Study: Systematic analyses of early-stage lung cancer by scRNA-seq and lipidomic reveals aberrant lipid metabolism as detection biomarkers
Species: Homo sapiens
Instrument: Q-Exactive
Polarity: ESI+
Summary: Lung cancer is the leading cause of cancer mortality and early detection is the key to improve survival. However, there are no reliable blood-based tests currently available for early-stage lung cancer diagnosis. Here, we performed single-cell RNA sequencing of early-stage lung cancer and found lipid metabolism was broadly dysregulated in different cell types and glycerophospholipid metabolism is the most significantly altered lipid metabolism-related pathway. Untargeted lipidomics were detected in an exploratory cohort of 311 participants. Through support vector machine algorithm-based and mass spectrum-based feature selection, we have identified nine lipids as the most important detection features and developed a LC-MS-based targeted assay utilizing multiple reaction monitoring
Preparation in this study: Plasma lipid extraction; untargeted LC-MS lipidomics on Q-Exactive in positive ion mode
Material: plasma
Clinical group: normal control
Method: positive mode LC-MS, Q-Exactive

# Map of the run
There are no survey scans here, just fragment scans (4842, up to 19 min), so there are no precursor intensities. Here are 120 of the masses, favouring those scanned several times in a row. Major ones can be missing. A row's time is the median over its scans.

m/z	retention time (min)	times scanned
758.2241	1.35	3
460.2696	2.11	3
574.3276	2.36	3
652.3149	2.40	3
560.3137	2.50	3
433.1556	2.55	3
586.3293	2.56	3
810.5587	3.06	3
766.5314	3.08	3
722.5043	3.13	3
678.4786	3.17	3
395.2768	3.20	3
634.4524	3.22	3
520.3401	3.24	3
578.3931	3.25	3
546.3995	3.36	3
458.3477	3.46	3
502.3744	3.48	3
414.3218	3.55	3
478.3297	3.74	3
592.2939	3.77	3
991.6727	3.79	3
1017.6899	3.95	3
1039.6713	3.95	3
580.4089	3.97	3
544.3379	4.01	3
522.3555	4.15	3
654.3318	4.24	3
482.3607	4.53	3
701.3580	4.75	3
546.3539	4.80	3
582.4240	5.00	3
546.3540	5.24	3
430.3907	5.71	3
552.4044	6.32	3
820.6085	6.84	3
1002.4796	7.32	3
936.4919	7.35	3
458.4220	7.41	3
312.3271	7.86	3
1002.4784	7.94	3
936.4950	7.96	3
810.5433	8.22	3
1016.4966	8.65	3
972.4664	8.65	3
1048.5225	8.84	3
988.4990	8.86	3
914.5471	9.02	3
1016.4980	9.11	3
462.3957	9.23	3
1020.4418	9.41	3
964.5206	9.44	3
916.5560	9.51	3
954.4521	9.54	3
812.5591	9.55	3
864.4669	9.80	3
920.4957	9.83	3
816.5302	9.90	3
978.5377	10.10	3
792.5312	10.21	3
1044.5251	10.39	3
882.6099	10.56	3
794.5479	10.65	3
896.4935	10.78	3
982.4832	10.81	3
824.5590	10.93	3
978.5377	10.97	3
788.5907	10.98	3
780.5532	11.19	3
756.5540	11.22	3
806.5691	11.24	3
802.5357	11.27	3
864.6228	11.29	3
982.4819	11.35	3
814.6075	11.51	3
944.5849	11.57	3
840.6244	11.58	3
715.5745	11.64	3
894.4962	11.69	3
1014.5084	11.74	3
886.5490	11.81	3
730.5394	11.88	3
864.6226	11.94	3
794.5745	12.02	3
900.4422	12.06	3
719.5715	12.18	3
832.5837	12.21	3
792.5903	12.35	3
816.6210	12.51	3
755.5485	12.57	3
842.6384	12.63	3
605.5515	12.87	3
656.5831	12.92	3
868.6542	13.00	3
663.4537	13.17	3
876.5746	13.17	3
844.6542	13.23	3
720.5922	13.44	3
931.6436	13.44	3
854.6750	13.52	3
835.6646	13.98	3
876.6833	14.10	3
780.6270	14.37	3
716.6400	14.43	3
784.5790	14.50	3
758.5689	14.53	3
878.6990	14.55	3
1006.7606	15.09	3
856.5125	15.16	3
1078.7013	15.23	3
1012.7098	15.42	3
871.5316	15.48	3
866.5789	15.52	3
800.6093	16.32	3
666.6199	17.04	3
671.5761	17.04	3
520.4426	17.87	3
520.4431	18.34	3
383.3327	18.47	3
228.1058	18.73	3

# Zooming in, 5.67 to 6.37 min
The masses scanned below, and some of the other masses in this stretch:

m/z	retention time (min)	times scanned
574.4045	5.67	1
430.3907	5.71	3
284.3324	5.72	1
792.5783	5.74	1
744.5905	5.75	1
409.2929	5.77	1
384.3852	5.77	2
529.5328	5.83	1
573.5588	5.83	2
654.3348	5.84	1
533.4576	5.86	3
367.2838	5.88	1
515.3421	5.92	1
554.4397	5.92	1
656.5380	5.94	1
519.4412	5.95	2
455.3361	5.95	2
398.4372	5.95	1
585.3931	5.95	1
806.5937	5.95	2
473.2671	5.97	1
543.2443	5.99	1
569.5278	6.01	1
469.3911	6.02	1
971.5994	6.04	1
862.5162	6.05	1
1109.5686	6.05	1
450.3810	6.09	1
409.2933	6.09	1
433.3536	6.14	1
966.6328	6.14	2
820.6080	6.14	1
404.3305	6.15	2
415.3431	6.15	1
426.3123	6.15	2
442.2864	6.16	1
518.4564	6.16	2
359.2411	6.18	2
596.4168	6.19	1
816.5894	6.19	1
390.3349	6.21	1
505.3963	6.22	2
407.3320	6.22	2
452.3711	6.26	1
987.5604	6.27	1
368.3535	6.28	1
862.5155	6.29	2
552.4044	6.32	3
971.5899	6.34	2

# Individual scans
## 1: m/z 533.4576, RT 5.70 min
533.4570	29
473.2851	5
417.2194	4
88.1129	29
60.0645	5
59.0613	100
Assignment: Ion formula C32H62NaO4+; adduct and structure open. Another ion of the same compound would help confirm this. Some main peaks are unassigned, so the spectrum may be mixed.

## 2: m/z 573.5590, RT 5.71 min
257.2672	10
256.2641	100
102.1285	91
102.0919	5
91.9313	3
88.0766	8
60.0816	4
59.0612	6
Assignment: Ranked ion formulas (unconfirmed): C34H73N2O4+, score 0.67. Assuming C34H73N2O4+: peaks explained: 256.2641 C16H34NO+, 102.1285 C6H16N+, 102.0919 C5H12NO+, 88.0766 C4H10NO+, 60.0816 C3H10N+, 59.0612 C2H7N2+. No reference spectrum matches.

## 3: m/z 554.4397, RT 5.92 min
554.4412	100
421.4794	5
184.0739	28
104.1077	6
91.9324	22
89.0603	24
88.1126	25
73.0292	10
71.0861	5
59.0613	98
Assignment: Small ions: 104.1077 C5H14NO+, 89.0603 C4H9O2+, 88.1126 C5H14N+, 73.0292 C3H5O2+, 71.0861 C5H11+, 59.0613 C2H7N2+. Possible markers: 89.0603 (polyethylene glycol unit). No formula scored well. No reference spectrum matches.

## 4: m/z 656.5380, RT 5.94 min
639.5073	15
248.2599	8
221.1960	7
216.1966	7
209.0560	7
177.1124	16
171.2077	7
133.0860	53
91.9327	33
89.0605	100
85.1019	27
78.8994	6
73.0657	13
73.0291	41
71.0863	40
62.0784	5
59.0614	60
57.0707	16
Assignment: Small ions: 89.0605 C4H9O2+, 85.1019 C6H13+, 73.0291 C3H5O2+, 71.0863 C5H11+, 59.0614 C2H7N2+, 57.0707 C4H9+. Possible markers: 89.0605 (polyethylene glycol unit). No formula scored well. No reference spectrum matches.

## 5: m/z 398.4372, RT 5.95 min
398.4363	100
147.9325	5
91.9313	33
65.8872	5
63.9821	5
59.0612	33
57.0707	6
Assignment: Small ions: 59.0612 C2H7N2+, 57.0707 C4H9+. No formula scored well. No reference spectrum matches.

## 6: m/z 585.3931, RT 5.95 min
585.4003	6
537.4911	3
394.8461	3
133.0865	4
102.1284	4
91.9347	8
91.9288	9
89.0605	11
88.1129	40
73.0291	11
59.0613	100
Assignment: Small ions: 89.0605 C4H9O2+, 88.1129 C5H14N+, 73.0291 C3H5O2+, 59.0613 C2H7N2+. No formula scored well. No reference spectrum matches.

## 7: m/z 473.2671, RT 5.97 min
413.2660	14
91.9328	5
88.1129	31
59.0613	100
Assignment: Small ions: 88.1129 C5H14N+, 59.0613 C2H7N2+. No formula scored well. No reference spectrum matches.

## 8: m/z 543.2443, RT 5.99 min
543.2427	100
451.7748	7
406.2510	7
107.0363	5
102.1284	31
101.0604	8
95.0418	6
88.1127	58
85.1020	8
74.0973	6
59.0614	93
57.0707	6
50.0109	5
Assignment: Small ions: 102.1284 C6H16N+, 88.1127 C5H14N+, 85.1020 C6H13+, 74.0973 C4H12N+, 59.0614 C2H7N2+, 57.0707 C4H9+. No formula scored well. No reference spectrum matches.

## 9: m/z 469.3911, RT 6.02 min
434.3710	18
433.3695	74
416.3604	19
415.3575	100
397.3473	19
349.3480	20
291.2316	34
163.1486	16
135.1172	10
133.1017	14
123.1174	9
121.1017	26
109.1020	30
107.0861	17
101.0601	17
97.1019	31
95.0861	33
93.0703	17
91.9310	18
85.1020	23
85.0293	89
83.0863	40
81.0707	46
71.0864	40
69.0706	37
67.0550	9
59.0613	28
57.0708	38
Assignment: Ion formula probably C28H53O5+. This scan alone may not settle the call. Confidence 0.71.
Assigned peaks: m/z 57.0708 C4H9+; m/z 67.0550 C5H7+; m/z 69.0706 C5H9+; m/z 71.0864 C5H11+; m/z 81.0707 C6H9+; m/z 83.0863 C6H11+; m/z 85.0293 C4H5O2+; m/z 85.1020 C6H13+; m/z 93.0703 C7H9+; m/z 95.0861 C7H11+; m/z 97.1019 C7H13+; m/z 101.0601 C5H9O2+; m/z 107.0861 C8H11+; m/z 109.1020 C8H13+; m/z 121.1017 C9H13+; m/z 123.1174 C9H15+; m/z 133.1017 C10H13+; m/z 135.1172 C10H15+; m/z 163.1486 C12H19+; m/z 349.3480 C24H45O+ (loss of C4H8O4); m/z 397.3473 C28H45O+; m/z 415.3575 C28H47O2+ (loss of 3 H2O); m/z 433.3695 C28H49O3+ (loss of 2 H2O)

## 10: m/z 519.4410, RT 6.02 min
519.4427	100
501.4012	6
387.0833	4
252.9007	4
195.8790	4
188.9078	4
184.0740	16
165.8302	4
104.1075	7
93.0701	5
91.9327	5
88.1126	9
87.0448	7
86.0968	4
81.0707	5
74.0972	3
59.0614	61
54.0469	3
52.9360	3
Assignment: Ion formula C31H60NaO4+; adduct and structure open. Another ion of the same compound would help confirm this.

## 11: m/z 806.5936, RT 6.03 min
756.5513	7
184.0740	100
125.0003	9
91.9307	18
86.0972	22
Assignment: A weak lead: PC 35:1;O2, C43H84NO10P, [M+H]+. Confidence 0.57.
Assigned peaks: m/z 86.0972 C5H12N+; m/z 125.0003 C2H6O4P+

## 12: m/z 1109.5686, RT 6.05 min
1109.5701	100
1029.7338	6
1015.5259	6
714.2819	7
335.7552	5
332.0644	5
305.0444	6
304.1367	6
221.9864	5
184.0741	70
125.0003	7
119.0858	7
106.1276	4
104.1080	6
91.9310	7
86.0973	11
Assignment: Small ions: 104.1080 C5H14NO+, 86.0973 C5H12N+. No formula scored well. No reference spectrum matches.

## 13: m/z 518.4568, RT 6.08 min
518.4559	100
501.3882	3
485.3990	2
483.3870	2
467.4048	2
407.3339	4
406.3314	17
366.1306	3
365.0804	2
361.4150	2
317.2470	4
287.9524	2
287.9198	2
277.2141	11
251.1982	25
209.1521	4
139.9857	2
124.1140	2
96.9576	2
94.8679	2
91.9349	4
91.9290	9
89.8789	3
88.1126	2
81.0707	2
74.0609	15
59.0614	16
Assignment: Small ions: 124.1140 C8H14N+, 88.1126 C5H14N+, 81.0707 C6H9+, 74.0609 C3H8NO+, 59.0614 C2H7N2+. No formula scored well. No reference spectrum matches.

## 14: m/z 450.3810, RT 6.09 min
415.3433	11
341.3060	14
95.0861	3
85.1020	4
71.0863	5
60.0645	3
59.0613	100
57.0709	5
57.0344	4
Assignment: Ion formula probably C24H52NO6+. Some main peaks are unassigned, so the spectrum may be mixed.

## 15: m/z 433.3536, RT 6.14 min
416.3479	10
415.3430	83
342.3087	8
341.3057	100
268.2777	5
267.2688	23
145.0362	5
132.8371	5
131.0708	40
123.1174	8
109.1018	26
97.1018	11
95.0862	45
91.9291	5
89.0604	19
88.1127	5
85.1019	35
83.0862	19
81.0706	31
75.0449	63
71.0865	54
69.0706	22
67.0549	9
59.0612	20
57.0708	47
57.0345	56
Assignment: [M+H]+ of C24H48O6; a weak lead is 3-(2,3-Dihydroxypropoxy)-2-hydroxypropyl stearate, CCCCCCCCCCCCCCCCCC(=O)OCC(O)COCC(O)CO or something close to it. Confidence 0.58. Class: Glycerolipids.
Assigned peaks: m/z 57.0345 C3H5O+; m/z 57.0708 C4H9+; m/z 67.0549 C5H7+; m/z 69.0706 C5H9+; m/z 71.0865 C5H11+; m/z 75.0449 C3H7O2+; m/z 81.0706 C6H9+; m/z 83.0862 C6H11+; m/z 85.1019 C6H13+; m/z 95.0862 C7H11+; m/z 97.1018 C7H13+; m/z 109.1018 C8H13+; m/z 123.1174 C9H15+; m/z 131.0708 C6H11O3+; m/z 267.2688 C18H35O+ (loss of C6H14O5); m/z 341.3057 C21H41O3+ (loss of C3H8O3); m/z 415.3430 C24H47O5+ (loss of H2O)

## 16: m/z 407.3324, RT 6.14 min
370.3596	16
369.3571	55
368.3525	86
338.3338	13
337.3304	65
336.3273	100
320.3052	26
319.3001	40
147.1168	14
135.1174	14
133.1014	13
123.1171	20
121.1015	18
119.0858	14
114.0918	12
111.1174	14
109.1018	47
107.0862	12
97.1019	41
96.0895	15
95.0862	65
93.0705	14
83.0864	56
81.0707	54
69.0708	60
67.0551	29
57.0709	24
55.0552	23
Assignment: Small ions: 135.1174 C10H15+, 111.1174 C8H15+, 109.1018 C8H13+, 107.0862 C8H11+, 97.1019 C7H13+, 95.0862 C7H11+, 93.0705 C7H9+, 83.0864 C6H11+, 81.0707 C6H9+, 69.0708 C5H9+, 67.0551 C5H7+, 57.0709 C4H9+, 55.0552 C4H7+. No formula scored well. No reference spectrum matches.

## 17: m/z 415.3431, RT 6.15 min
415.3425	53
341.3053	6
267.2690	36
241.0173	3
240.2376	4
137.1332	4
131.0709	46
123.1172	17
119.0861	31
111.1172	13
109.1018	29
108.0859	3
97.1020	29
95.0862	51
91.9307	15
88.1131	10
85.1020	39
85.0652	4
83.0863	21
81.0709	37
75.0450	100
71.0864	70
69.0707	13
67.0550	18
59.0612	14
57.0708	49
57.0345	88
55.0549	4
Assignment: Appears at about the same time as scan 15, and together they fit one molecule, C24H48O6, as [M+H]+ there and [M+H-H2O]+ here. The ion is then C24H47O5+.
Possible structures for C24H48O6 [M+H-H2O]+ (probability): 3-(2,3-Dihydroxypropoxy)-2-hydroxypropyl stearate, CCCCCCCCCCCCCCCCCC(=O)OCC(O)COCC(O)CO (0.11); [2-(2,3-dihydroxypropoxy)-3-hydroxypropyl] octadecanoate, CCCCCCCCCCCCCCCCCC(=O)OCC(CO)OCC(O)CO (0.03); none of these (0.86)
Assigned peaks: m/z 55.0549 C4H7+; m/z 57.0345 C3H5O+; m/z 57.0708 C4H9+; m/z 67.0550 C5H7+; m/z 69.0707 C5H9+; m/z 71.0864 C5H11+; m/z 75.0450 C3H7O2+; m/z 81.0709 C6H9+; m/z 83.0863 C6H11+; m/z 85.1020 C6H13+; m/z 95.0862 C7H11+; m/z 97.1020 C7H13+; m/z 109.1018 C8H13+; m/z 111.1172 C8H15+; m/z 119.0861 C9H11+; m/z 123.1172 C9H15+; m/z 131.0709 C6H11O3+; m/z 137.1332 C10H17+; m/z 267.2690 C18H35O+ (loss of C6H12O4); m/z 341.3053 C21H41O3+ (loss of C3H6O2); m/z 415.3425 precursor

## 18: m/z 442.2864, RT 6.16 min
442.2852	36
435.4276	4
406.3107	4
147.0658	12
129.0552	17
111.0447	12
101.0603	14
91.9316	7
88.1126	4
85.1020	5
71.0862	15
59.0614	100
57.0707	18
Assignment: Small ions: 85.1020 C6H13+, 71.0862 C5H11+, 59.0614 C2H7N2+, 57.0707 C4H9+. No formula scored well. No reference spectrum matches.

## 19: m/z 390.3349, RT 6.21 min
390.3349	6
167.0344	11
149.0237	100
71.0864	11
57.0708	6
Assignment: Ion formula C23H45NNaO2+; adduct and structure open. Another ion of the same compound would help confirm this.

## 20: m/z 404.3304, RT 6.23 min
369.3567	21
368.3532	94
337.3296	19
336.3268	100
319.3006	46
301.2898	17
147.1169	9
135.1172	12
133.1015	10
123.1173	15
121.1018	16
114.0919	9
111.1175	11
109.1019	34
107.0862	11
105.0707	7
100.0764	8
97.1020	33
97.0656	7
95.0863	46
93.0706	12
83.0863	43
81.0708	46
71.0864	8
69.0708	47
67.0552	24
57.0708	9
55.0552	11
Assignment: Ion formula probably C23H47ClNO2+. Confidence 0.52.
Assigned peaks: m/z 55.0552 C4H7+; m/z 57.0708 C4H9+; m/z 67.0552 C5H7+; m/z 69.0708 C5H9+; m/z 71.0864 C5H11+; m/z 81.0708 C6H9+; m/z 83.0863 C6H11+; m/z 93.0706 C7H9+; m/z 95.0863 C7H11+; m/z 97.0656 C6H9O+; m/z 97.1020 C7H13+; m/z 100.0764 C5H10NO+; m/z 105.0707 C8H9+; m/z 107.0862 C8H11+; m/z 109.1019 C8H13+; m/z 111.1175 C8H15+; m/z 114.0919 C6H12NO+; m/z 121.1018 C9H13+; m/z 123.1173 C9H15+; m/z 133.1015 C10H13+; m/z 135.1172 C10H15+; m/z 147.1169 C11H15+; m/z 336.3268 C22H42NO+; m/z 368.3532 C23H46NO2+ (loss of HCl)

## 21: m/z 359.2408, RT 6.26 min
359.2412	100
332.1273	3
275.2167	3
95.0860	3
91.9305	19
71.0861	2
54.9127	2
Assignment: Ion formula C17H36NaO6+; adduct and structure open. Another ion of the same compound would help confirm this.

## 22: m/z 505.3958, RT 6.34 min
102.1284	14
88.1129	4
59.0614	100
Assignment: Small ions: 102.1284 C6H16N+, 59.0614 C2H7N2+. No formula scored well. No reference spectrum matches.

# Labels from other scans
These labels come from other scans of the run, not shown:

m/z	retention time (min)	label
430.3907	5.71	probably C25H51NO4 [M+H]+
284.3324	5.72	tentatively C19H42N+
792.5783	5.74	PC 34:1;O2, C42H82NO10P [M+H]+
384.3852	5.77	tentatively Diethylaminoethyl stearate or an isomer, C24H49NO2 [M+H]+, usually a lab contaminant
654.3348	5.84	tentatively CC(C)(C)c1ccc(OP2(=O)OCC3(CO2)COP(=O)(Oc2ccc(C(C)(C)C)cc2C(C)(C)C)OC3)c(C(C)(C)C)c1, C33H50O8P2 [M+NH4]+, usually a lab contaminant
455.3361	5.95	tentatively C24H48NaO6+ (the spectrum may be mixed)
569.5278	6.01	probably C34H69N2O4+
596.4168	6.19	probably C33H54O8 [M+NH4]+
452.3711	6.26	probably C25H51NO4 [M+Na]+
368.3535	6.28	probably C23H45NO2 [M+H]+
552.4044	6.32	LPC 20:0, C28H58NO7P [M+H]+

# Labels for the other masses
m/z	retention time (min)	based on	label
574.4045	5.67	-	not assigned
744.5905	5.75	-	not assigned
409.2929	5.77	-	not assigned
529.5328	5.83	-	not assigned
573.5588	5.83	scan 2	not assigned
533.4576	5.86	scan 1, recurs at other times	probably C32H62NaO4+ (the spectrum may be mixed) (perhaps background, or a peak's tail)
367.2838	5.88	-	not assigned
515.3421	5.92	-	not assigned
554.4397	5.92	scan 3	not assigned
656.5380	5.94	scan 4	not assigned
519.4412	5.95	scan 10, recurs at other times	probably C31H60NaO4+ (perhaps background, or a peak's tail)
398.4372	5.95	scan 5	not assigned
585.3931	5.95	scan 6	not assigned
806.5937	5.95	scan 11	tentatively PC 35:1;O2, C43H84NO10P [M+H]+
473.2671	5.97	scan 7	not assigned
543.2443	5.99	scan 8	not assigned
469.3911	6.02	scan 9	tentatively C28H53O5+
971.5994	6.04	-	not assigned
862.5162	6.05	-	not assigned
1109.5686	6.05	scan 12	not assigned
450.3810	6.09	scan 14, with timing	probably [M+NH4]+ of the molecule that gives 433.3536 (C24H48O6), usually a lab contaminant
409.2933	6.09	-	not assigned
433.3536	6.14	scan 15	tentatively 3-(2,3-Dihydroxypropoxy)-2-hydroxypropyl stearate or an isomer, C24H48O6 [M+H]+, usually a lab contaminant
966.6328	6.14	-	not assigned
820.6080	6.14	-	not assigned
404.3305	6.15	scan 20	tentatively C23H47ClNO2+
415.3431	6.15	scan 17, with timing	probably [M+H-H2O]+ of the molecule that gives 433.3536 (C24H48O6), usually a lab contaminant
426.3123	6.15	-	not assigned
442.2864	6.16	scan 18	not assigned
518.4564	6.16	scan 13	not assigned
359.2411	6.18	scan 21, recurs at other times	probably C17H36NaO6+ (perhaps background, or a peak's tail)
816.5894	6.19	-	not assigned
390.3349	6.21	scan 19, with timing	probably [M+Na]+ of the molecule that gives 368.3535 (C23H45NO2)
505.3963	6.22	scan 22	not assigned
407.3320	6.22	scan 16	not assigned
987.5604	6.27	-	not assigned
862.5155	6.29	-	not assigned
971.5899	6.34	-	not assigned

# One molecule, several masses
- At 6.14 min, 3 masses probably come from one molecule, tentatively 3-(2,3-Dihydroxypropoxy)-2-hydroxypropyl stearate or an isomer (C24H48O6), usually a lab contaminant: 433.3536 [M+H]+, 450.3810 [M+NH4]+ and 415.3431 [M+H-H2O]+.
- At 6.28 min, 2 masses probably come from one molecule, C23H45NO2: 368.3535 [M+H]+ and 390.3349 [M+Na]+.